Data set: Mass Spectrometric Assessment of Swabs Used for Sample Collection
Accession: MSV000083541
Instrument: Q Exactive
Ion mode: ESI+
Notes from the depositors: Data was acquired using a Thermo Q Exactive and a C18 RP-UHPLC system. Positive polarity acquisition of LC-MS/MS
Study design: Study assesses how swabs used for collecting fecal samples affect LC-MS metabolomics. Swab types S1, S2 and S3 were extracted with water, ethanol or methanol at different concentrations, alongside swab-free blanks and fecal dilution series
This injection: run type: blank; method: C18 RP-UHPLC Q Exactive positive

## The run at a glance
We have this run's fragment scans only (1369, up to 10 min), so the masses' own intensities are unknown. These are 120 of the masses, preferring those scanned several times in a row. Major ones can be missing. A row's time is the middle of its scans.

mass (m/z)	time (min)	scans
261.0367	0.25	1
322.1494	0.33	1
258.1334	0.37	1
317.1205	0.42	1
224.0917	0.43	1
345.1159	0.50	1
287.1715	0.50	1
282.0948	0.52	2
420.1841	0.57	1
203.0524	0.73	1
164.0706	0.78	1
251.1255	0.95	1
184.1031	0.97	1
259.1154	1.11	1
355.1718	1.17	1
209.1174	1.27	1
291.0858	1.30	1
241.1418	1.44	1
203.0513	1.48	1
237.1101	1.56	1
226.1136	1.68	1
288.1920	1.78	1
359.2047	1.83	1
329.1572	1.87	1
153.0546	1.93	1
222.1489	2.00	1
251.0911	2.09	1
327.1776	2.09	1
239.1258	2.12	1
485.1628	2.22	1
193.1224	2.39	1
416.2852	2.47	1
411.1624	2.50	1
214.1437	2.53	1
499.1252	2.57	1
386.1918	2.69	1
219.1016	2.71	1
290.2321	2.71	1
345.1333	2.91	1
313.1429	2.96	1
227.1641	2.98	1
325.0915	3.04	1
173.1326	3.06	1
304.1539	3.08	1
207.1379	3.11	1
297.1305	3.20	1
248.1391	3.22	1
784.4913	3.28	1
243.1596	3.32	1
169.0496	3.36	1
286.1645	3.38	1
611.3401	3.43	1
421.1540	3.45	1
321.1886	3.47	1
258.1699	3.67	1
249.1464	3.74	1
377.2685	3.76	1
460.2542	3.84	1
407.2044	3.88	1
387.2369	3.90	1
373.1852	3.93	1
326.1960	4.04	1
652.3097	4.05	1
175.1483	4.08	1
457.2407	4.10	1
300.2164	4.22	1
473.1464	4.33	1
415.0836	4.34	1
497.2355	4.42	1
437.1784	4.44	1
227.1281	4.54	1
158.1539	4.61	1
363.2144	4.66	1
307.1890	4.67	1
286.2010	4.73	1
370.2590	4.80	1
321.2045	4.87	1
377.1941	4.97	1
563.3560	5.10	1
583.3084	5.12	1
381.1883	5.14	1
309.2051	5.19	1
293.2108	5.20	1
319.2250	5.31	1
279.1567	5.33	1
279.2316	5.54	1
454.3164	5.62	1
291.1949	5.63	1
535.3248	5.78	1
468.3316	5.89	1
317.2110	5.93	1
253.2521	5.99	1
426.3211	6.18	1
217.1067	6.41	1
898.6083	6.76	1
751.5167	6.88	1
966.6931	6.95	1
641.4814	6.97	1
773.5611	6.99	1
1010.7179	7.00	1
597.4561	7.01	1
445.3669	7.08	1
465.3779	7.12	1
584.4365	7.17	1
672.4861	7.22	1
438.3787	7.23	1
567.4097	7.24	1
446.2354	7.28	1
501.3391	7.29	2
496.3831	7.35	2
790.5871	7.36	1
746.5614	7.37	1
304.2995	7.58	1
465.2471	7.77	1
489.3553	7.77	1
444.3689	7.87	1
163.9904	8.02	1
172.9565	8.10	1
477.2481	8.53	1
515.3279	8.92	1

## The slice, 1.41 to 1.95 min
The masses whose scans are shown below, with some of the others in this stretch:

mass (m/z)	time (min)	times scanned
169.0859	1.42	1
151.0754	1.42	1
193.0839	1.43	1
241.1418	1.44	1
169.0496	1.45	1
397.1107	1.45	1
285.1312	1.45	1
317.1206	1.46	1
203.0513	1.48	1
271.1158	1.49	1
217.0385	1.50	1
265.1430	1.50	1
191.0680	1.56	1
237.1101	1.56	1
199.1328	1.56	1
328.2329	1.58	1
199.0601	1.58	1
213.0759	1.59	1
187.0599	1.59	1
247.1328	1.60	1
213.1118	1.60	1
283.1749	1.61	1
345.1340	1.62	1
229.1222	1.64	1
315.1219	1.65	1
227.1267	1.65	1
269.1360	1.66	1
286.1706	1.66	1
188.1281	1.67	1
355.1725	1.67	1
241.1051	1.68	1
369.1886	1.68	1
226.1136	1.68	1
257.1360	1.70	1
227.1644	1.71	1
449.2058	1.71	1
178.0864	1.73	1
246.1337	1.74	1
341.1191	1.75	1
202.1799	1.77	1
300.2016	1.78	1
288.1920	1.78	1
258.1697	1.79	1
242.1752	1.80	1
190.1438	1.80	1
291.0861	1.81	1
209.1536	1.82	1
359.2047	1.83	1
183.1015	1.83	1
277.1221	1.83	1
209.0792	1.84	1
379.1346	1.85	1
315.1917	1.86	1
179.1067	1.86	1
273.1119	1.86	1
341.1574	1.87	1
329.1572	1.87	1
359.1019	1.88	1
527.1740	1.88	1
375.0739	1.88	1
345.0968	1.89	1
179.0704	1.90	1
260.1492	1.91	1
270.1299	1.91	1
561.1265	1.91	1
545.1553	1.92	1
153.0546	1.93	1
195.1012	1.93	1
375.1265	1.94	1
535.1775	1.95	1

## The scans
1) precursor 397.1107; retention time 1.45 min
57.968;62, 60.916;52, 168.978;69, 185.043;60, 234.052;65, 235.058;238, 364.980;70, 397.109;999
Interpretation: Best ion formula, uncertain: C16H22NaO10+.

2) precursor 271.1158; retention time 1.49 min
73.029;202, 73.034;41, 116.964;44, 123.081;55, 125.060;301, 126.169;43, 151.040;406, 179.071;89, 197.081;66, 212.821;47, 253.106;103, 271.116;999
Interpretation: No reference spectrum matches. Formula: undetermined. Precursor loses H2O to 253.106. By mass alone: 125.060 C7H9O2+, 73.029 C3H5O2+.

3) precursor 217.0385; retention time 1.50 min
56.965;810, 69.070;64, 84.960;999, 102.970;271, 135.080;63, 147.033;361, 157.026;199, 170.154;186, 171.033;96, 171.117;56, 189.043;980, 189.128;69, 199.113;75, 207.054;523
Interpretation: Reads as calcium adduct ion (CaC7H13O5+).

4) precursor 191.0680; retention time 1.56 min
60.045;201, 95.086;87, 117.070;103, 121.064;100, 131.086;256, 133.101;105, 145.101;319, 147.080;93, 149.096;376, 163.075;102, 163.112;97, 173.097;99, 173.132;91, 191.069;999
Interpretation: Best ion formula, uncertain: C9H12NaO3+. This ion alone may not settle the call.

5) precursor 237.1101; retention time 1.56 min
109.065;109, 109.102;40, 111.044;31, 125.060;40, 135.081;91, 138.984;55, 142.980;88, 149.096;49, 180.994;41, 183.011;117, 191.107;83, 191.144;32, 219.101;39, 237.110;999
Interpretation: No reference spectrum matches. Formula: undetermined. Precursor loses H2O to 219.101. By mass alone: 125.060 C7H9O2+, 111.044 C6H7O2+, 109.102 C8H13+, 109.065 C7H9O+.

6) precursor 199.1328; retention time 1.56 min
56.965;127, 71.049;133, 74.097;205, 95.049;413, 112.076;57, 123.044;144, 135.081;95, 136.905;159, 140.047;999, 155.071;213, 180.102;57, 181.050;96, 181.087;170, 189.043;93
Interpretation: Likely formula C11H18O3 ([M+H]+, ion C11H19O3+).

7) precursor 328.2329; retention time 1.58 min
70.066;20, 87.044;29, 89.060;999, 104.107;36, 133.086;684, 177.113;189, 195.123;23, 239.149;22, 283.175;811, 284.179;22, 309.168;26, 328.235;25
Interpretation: [M+NH4]+ of C14H30O7; best candidate, uncertain: CCOCCOCCOCCOCCOCCOCCO. Class: Organooxygen compounds.
Peak formulas, by exact mass: 89.060 C4H9O2+ | 133.086 C6H13O3+ | 177.113 C8H17O4+ | 283.175 C12H27O7+ loss of C2H7N | 328.235 C14H34NO7+ precursor
Structure candidates for C14H30O7 [M+NH4]+, most likely first: CCOCCOCCOCCOCCOCCOCCO: 0.63 | not listed: 0.37

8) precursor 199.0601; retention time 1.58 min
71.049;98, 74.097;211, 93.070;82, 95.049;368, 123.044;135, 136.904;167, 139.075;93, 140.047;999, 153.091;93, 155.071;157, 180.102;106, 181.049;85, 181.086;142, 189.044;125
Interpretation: Tentatively Syringic acid, COc1cc(C(=O)O)cc(OC)c1O or a related isomer (C9H10O5, [M+H]+). Class: Benzene and substituted derivatives.
Peak formulas, by exact mass: 71.049 C4H7O+ loss of C5H4O4 | 93.070 C7H9+ loss of C2H2O5 | 95.049 C6H7O+ loss of C3H4O4 | 123.044 C7H7O2+ loss of C2H4O3 | 140.047 C7H8O3+• | 155.071 C8H11O3+ loss of CO2 | 181.049 C9H9O4+ loss of H2O
Structure candidates for C9H10O5 [M+H]+, most likely first: Syringic acid, COc1cc(C(=O)O)cc(OC)c1O: 0.33 | 3-Hydroxy-4,5-dimethoxybenzoic acid, COc1cc(C(=O)O)cc(O)c1OC: 0.19 | not listed: 0.48

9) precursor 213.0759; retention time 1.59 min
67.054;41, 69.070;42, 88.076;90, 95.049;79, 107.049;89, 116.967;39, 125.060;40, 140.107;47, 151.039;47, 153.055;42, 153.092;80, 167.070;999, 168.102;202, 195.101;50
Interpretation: Likely formula C10H12O5 ([M+H]+, ion C10H13O5+).
Peak formulas, by exact mass: 67.054 C5H7+ loss of C5H6O5 | 69.070 C5H9+ loss of C5H4O5 | 95.049 C6H7O+ loss of C4H6O4 | 107.049 C7H7O+ loss of C3H6O4 | 151.039 C8H7O3+ loss of C2H6O2 | 153.055 C8H9O3+ loss of C2H4O2 | 167.070 C9H11O3+ loss of CH2O2

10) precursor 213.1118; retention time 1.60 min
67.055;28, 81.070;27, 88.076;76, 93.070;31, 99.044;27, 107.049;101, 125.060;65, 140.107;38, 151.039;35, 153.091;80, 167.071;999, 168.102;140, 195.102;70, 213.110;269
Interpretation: Best ion formula, uncertain: C11H17O4+. This scan alone may not settle the call.
Peak formulas, by exact mass: 107.049 C7H7O+ loss of C4H10O3 | 125.060 C7H9O2+ loss of C4H8O2 | 153.091 C9H13O2+ loss of C2H4O2 | 167.071 C9H11O3+ loss of C2H6O | 195.102 C11H15O3+ loss of H2O | 213.110 C11H17O4+ precursor
Structure candidates for C11H16O4 [M+H]+, most likely first: 6,7-dihydroxy-2-propyl-2,4-octadien-4-olide, CCCC1=CC(=CC(O)C(C)O)OC1=O: 0.10 | not listed: 0.90

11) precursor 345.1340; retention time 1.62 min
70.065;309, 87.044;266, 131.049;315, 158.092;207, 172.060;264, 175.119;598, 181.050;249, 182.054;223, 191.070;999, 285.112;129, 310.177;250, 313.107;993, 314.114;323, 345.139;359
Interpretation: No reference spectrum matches. Formula: undetermined. Precursor loses C2H4O2 to 285.112. By mass alone: 158.092 C6H12N3O2+, 87.044 C4H7O2+, 70.065 C4H8N+. Commonly read as 70.065 (proline immonium), though other structures fit.

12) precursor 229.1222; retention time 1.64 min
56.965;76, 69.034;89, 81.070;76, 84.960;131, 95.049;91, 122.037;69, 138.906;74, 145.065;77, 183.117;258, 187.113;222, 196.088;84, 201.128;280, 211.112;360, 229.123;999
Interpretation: The ion is C15H17O2+.
Peak formulas, by exact mass: 69.034 C4H5O+ loss of C11H12O | 81.070 C6H9+ loss of C9H8O2 | 95.049 C6H7O+ loss of C9H10O | 122.037 C7H6O2+• | 145.065 C10H9O+ loss of C5H8O | 183.117 C14H15+ loss of CH2O2 | 187.113 C13H15O+ loss of C2H2O | 196.088 C14H12O+• | 201.128 C14H17O+ loss of CO | 211.112 C15H15O+ loss of H2O | 229.123 C15H17O2+ precursor

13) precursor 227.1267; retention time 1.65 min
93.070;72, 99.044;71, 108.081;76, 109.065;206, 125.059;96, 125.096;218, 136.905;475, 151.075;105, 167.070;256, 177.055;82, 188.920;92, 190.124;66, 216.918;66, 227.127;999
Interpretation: Best ion formula, uncertain: C12H19O4+. This spectrum alone may not be enough to confirm it.
Peak formulas, by exact mass: 93.070 C7H9+ loss of C5H10O4 | 99.044 C5H7O2+ loss of C7H12O2 | 109.065 C7H9O+ loss of C5H10O3 | 125.059 C7H9O2+ loss of C5H10O2 | 125.096 C8H13O+ loss of C4H6O3 | 151.075 C9H11O2+ loss of C3H8O2 | 167.070 C9H11O3+ loss of C3H8O | 227.127 C12H19O4+ precursor

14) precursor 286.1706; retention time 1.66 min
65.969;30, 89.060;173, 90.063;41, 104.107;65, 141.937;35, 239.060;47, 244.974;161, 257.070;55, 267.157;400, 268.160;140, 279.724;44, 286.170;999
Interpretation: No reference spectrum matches. Formula: undetermined.

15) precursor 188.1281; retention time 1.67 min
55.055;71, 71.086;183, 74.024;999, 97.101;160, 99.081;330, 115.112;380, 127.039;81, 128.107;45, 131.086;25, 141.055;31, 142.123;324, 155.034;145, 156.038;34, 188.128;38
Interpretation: [M+H]+ of C9H17NO3; best candidate, uncertain: 2-amino-4-oxononanoic acid, CCCCCC(=O)CC(N)C(=O)O. Class: Carboxylic acids and derivatives.
Peak formulas, by exact mass: 55.055 C4H7+ loss of C5H11NO3 | 71.086 C5H11+ loss of C4H7NO3 | 74.024 C2H4NO2+ loss of C7H14O | 97.101 C7H13+ loss of C2H5NO3 | 99.081 C6H11O+ loss of C3H7NO2 | 115.112 C7H15O+ loss of C2H3NO2 | 128.107 C7H14NO+ loss of C2H4O2 | 142.123 C8H16NO+ loss of CH2O2 | 188.128 C9H18NO3+ precursor
Structure candidates for C9H17NO3 [M+H]+, most likely first: 2-amino-4-oxononanoic acid, CCCCCC(=O)CC(N)C(=O)O: 0.68 | not listed: 0.32

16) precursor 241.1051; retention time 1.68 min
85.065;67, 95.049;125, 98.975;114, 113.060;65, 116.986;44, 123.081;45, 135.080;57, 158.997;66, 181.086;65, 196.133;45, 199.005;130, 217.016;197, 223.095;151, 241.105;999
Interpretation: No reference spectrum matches. Formula: undetermined. Precursor loses H2O to 223.095. By mass alone: 135.080 C9H11O+, 113.060 C6H9O2+, 95.049 C6H7O+, 85.065 C5H9O+.

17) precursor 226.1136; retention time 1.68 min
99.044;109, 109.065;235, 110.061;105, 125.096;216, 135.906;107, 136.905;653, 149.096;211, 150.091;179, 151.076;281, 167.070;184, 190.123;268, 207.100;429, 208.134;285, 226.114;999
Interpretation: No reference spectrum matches. Formula: undetermined. By mass alone: 150.091 C9H12NO+, 149.096 C10H13O+.

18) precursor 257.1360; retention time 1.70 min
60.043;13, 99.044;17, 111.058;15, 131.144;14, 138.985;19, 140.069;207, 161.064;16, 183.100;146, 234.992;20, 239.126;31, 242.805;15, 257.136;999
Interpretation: Likely formula C11H22O5 ([M+Na]+, ion C11H22NaO5+).

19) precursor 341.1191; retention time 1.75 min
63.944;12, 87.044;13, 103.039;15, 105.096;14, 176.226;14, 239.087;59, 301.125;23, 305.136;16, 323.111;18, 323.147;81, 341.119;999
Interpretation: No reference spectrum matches. Formula: undetermined. By mass alone: 103.039 C4H7O3+, 87.044 C4H7O2+.

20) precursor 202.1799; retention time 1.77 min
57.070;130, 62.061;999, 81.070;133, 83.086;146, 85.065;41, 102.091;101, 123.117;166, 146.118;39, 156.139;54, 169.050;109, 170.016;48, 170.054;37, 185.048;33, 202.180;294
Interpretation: Likely 4-Hydroxy-1-(2-hydroxyethyl)-2,2,6,6-tetramethylpiperidine, CC1(C)CC(O)CC(C)(C)N1CCO (C11H23NO2, [M+H]+).
Peak formulas, by exact mass: 57.070 C4H9+ loss of C7H15NO2 | 62.061 C2H8NO+ loss of C9H16O | 81.070 C6H9+ | 83.086 C6H11+ loss of C5H13NO2 | 85.065 C5H9O+ loss of C6H15NO | 102.091 C5H12NO+ loss of C6H12O | 123.117 C9H15+ | 156.139 C9H18NO+ loss of C2H6O | 202.180 C11H24NO2+ precursor
Structure candidates for C11H23NO2 [M+H]+, most likely first: 4-Hydroxy-1-(2-hydroxyethyl)-2,2,6,6-tetramethylpiperidine, CC1(C)CC(O)CC(C)(C)N1CCO: 0.82 | not listed: 0.18

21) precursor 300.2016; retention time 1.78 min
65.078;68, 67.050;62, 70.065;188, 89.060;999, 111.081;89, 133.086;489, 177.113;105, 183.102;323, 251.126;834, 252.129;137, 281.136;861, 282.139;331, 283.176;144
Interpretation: Likely Hexaethylene glycol, OCCOCCOCCOCCOCCOCCO (C12H26O7, [M+NH4]+).

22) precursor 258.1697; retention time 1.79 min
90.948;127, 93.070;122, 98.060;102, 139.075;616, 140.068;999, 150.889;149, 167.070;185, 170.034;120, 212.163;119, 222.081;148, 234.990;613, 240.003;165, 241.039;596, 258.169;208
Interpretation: Best ion formula, uncertain: C13H24NO4+.

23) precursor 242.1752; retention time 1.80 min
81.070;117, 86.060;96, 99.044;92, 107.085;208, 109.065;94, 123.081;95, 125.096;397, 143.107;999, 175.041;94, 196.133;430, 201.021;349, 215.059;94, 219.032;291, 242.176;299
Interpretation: The ion is C13H24NO3+.
Peak formulas, by exact mass: 81.070 C6H9+ loss of C7H15NO3 | 86.060 C4H8NO+ loss of C9H16O2 | 99.044 C5H7O2+ loss of C8H17NO | 107.085 C8H11+ loss of C5H13NO3 | 109.065 C7H9O+ loss of C6H15NO2 | 123.081 C8H11O+ loss of C5H13NO2 | 125.096 C8H13O+ loss of C5H11NO2 | 143.107 C8H15O2+ loss of C5H9NO | 196.133 C11H18NO2+ loss of C2H6O | 242.176 C13H24NO3+ precursor

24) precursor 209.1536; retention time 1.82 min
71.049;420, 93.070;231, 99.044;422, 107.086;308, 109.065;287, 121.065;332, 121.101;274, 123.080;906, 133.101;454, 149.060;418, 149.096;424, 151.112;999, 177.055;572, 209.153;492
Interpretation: Likely formula C13H20O2 ([M+H]+, ion C13H21O2+).
Peak formulas, by exact mass: 71.049 C4H7O+ loss of C9H14O | 93.070 C7H9+ loss of C6H12O2 | 99.044 C5H7O2+ loss of C8H14 | 107.086 C8H11+ loss of C5H10O2 | 109.065 C7H9O+ loss of C6H12O | 121.065 C8H9O+ loss of C5H12O | 121.101 C9H13+ loss of C4H8O2 | 123.080 C8H11O+ loss of C5H10O | 133.101 C10H13+ loss of C3H8O2 | 149.096 C10H13O+ loss of C3H8O | 151.112 C10H15O+ loss of C3H6O | 209.153 C13H21O2+ precursor
Structure candidates for C13H20O2 [M+H]+, most likely first: CC(=O)C=CC12OC1(C)CCCC2(C)C: 0.05 | 3,5,5-trimethyl-4-(3-oxobutyl)cyclohex-2-en-1-one, CC(=O)CCC1C(C)=CC(=O)CC1(C)C: 0.05 | not listed: 0.90

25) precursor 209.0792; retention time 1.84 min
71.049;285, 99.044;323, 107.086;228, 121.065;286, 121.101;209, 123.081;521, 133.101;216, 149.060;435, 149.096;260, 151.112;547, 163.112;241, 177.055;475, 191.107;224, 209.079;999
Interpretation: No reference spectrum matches. Formula: undetermined. By mass alone: 149.096 C10H13O+, 133.101 C10H13+, 123.081 C8H11O+, 121.101 C9H13+, 121.065 C8H9O+, 107.086 C8H11+, 99.044 C5H7O2+, 71.049 C4H7O+.

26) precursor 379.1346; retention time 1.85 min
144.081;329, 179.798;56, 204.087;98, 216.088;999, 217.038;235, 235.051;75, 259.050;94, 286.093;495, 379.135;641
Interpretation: Likely formula C15H18N6O6 ([M+H]+, ion C15H19N6O6+). This scan alone may not settle the call.
Peak formulas, by exact mass: 144.081 C10H10N+ | 204.087 C8H14NO5+ loss of C7H5N5O | 216.088 C10H10N5O+ loss of C5H9NO5 | 379.135 C15H19N6O6+ precursor
Structure candidates for C15H18N6O6 [M+H]+, most likely first: COC(=O)NC(C(=O)O)C(O)Cc1c(C)nc2n(C)c3nc[nH]c3c(=O)n12 (in silico): 0.18 | not listed: 0.82

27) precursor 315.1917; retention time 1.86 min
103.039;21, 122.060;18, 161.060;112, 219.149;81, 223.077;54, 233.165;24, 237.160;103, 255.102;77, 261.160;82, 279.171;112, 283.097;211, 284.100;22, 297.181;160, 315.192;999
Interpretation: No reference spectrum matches. Formula: undetermined. Precursor loses H2O to 297.181, 2 H2O to 279.171, 3 H2O to 261.160. By mass alone: 122.060 C7H8NO+, 103.039 C4H7O3+.

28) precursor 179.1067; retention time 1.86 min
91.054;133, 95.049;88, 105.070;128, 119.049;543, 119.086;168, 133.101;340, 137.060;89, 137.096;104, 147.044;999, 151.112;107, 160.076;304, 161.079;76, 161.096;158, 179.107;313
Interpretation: The ion is C11H15O2+.
Peak formulas, by exact mass: 91.054 C7H7+ loss of C4H8O2 | 95.049 C6H7O+ loss of C5H8O | 105.070 C8H9+ loss of C3H6O2 | 119.049 C8H7O+ loss of C3H8O | 119.086 C9H11+ loss of C2H4O2 | 133.101 C10H13+ loss of CH2O2 | 137.060 C8H9O2+ loss of C3H6 | 137.096 C9H13O+ loss of C2H2O | 151.112 C10H15O+ loss of CO | 161.096 C11H13O+ loss of H2O | 179.107 C11H15O2+ precursor

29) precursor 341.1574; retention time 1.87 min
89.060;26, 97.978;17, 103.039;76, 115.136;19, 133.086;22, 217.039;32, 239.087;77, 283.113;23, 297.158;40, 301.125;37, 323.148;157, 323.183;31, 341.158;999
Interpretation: Best ion formula, uncertain: C15H26NaO7+.
Peak formulas, by exact mass: 89.060 C4H9O2+ | 103.039 C4H7O3+ | 133.086 C6H13O3+ | 301.125 C12H22NaO7+ loss of C3H4 | 323.148 C15H24NaO6+ loss of H2O | 341.158 C15H26NaO7+ precursor

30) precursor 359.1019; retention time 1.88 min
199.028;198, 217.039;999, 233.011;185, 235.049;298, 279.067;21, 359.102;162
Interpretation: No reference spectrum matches. Ranked ion formulas (unconfirmed): C13H19N4O6S+, score 0.18.

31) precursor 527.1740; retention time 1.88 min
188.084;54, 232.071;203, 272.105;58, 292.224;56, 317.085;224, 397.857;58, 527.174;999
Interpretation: Best ion formula, uncertain: C22H32NaO13+.
Peak formulas, by exact mass: 232.071 C11H13NaO4+• | 272.105 C16H16O4+• | 317.085 C11H18NaO9+ | 527.174 C22H32NaO13+ precursor
Structure candidates for C22H32O13 [M+Na]+, most likely first: Tinosinen, COc1cc(C=CCO)cc(OC)c1OC1OC(CO)C(O)C(OC2OCC(O)(CO)C2O)C1O: 0.42 | COc1cc(C=CCO)cc(OC)c1OC1OC(CO)C(O)C(O)C1OC1OCC(O)(CO)C1O: 0.04 | not listed: 0.54

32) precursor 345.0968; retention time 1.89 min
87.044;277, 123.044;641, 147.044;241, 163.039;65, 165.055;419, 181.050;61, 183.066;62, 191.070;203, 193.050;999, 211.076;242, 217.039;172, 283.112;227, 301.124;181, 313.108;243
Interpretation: Likely formula C18H16O7 ([M+H]+, ion C18H17O7+). This scan alone may not settle the call.
Peak formulas, by exact mass: 87.044 C4H7O2+ | 123.044 C7H7O2+ | 147.044 C9H7O2+ loss of C9H10O5 | 163.039 C9H7O3+ loss of C9H10O4 | 165.055 C9H9O3+ loss of C9H8O4 | 181.050 C9H9O4+ loss of C9H8O3 | 183.066 C9H11O4+ loss of C9H6O3 | 191.070 C11H11O3+ loss of C7H6O4 | 193.050 C10H9O4+ loss of C8H8O3 | 211.076 C14H11O2+ loss of C4H6O5

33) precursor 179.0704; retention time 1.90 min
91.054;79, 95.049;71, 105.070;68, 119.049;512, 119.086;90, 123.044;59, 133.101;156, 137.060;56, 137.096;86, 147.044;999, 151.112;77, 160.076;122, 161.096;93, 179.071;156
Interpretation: Tentatively Methyl 4-hydroxycinnamate, COC(=O)C=Cc1ccc(O)cc1 or a related isomer (C10H10O3, [M+H]+).
Peak formulas, by exact mass: 91.054 C7H7+ loss of C3H4O3 | 95.049 C6H7O+ loss of C4H4O2 | 105.070 C8H9+ loss of C2H2O3 | 119.049 C8H7O+ loss of C2H4O2 | 123.044 C7H7O2+ loss of C3H4O | 137.060 C8H9O2+ loss of C2H2O | 147.044 C9H7O2+ loss of CH4O | 179.071 C10H11O3+ precursor
Structure candidates for C10H10O3 [M+H]+, most likely first: Methyl 4-hydroxycinnamate, COC(=O)C=Cc1ccc(O)cc1: 0.39 | Coniferyl aldehyde, COc1cc(C=CC=O)ccc1O: 0.07 | not listed: 0.54

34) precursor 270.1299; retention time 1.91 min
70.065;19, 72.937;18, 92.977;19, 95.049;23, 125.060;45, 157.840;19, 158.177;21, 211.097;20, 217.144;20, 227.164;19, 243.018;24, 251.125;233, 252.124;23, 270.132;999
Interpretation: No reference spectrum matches. Formula: undetermined. By mass alone: 70.065 C4H8N+.

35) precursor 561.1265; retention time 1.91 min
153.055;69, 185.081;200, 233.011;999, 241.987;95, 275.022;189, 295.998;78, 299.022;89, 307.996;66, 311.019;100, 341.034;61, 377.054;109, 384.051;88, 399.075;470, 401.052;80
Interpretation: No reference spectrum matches. Formula: undetermined. Precursor loses C6H10O5 to 399.075. By mass alone: 153.055 C8H9O3+.

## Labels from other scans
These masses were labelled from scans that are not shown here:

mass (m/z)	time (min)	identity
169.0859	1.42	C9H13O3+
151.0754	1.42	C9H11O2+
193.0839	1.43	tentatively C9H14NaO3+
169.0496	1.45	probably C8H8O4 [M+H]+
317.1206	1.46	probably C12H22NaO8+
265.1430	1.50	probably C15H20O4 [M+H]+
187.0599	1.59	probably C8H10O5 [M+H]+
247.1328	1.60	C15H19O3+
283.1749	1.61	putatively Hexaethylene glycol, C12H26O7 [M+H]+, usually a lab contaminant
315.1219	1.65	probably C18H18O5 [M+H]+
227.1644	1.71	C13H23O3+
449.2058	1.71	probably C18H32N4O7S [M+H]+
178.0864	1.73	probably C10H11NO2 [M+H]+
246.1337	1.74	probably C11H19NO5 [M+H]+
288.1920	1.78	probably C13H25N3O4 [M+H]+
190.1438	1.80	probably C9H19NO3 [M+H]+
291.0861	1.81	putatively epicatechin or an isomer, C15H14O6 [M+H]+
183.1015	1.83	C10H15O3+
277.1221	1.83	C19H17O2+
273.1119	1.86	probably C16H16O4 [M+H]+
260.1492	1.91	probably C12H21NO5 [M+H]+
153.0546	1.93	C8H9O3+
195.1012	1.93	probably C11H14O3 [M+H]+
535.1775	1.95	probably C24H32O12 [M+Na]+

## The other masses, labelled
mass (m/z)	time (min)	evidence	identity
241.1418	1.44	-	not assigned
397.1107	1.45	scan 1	tentatively C16H22NaO10+
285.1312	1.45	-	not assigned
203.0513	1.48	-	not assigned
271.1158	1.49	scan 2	not assigned
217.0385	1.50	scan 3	probably a calcium adduct ion
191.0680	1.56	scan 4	tentatively C9H12NaO3+
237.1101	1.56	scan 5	not assigned
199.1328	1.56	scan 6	probably C11H18O3 [M+H]+
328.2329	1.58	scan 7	tentatively CCOCCOCCOCCOCCOCCOCCO, C14H30O7 [M+NH4]+, usually a lab contaminant
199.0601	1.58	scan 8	tentatively Syringic acid or an isomer, C9H10O5 [M+H]+
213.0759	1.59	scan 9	probably C10H12O5 [M+H]+
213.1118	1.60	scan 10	tentatively C11H17O4+
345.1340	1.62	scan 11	not assigned
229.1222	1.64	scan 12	C15H17O2+
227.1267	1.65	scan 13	tentatively C12H19O4+
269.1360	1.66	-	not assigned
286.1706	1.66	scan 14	not assigned
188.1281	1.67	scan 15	tentatively 2-amino-4-oxononanoic acid, C9H17NO3 [M+H]+
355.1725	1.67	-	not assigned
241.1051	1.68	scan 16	not assigned
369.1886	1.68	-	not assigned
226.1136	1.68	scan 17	not assigned
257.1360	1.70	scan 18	probably C11H22O5 [M+Na]+
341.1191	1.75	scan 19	not assigned
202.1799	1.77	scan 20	likely 4-Hydroxy-1-(2-hydroxyethyl)-2,2,6,6-tetramethylpiperidine, C11H23NO2 [M+H]+, usually a lab contaminant
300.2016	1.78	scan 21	likely Hexaethylene glycol, C12H26O7 [M+NH4]+, usually a lab contaminant
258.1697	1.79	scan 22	tentatively C13H24NO4+
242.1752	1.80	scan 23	C13H24NO3+
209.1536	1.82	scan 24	probably C13H20O2 [M+H]+
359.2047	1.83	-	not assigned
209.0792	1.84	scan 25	not assigned
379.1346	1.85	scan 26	probably C15H18N6O6 [M+H]+
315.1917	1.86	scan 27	not assigned
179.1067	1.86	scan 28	C11H15O2+
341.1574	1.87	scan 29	tentatively C15H26NaO7+
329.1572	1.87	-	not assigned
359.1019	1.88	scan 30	not assigned
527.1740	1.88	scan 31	tentatively C22H32NaO13+
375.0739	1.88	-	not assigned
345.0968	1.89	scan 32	probably C18H16O7 [M+H]+
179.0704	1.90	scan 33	tentatively Methyl 4-hydroxycinnamate or an isomer, C10H10O3 [M+H]+
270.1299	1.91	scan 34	not assigned
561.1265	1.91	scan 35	not assigned
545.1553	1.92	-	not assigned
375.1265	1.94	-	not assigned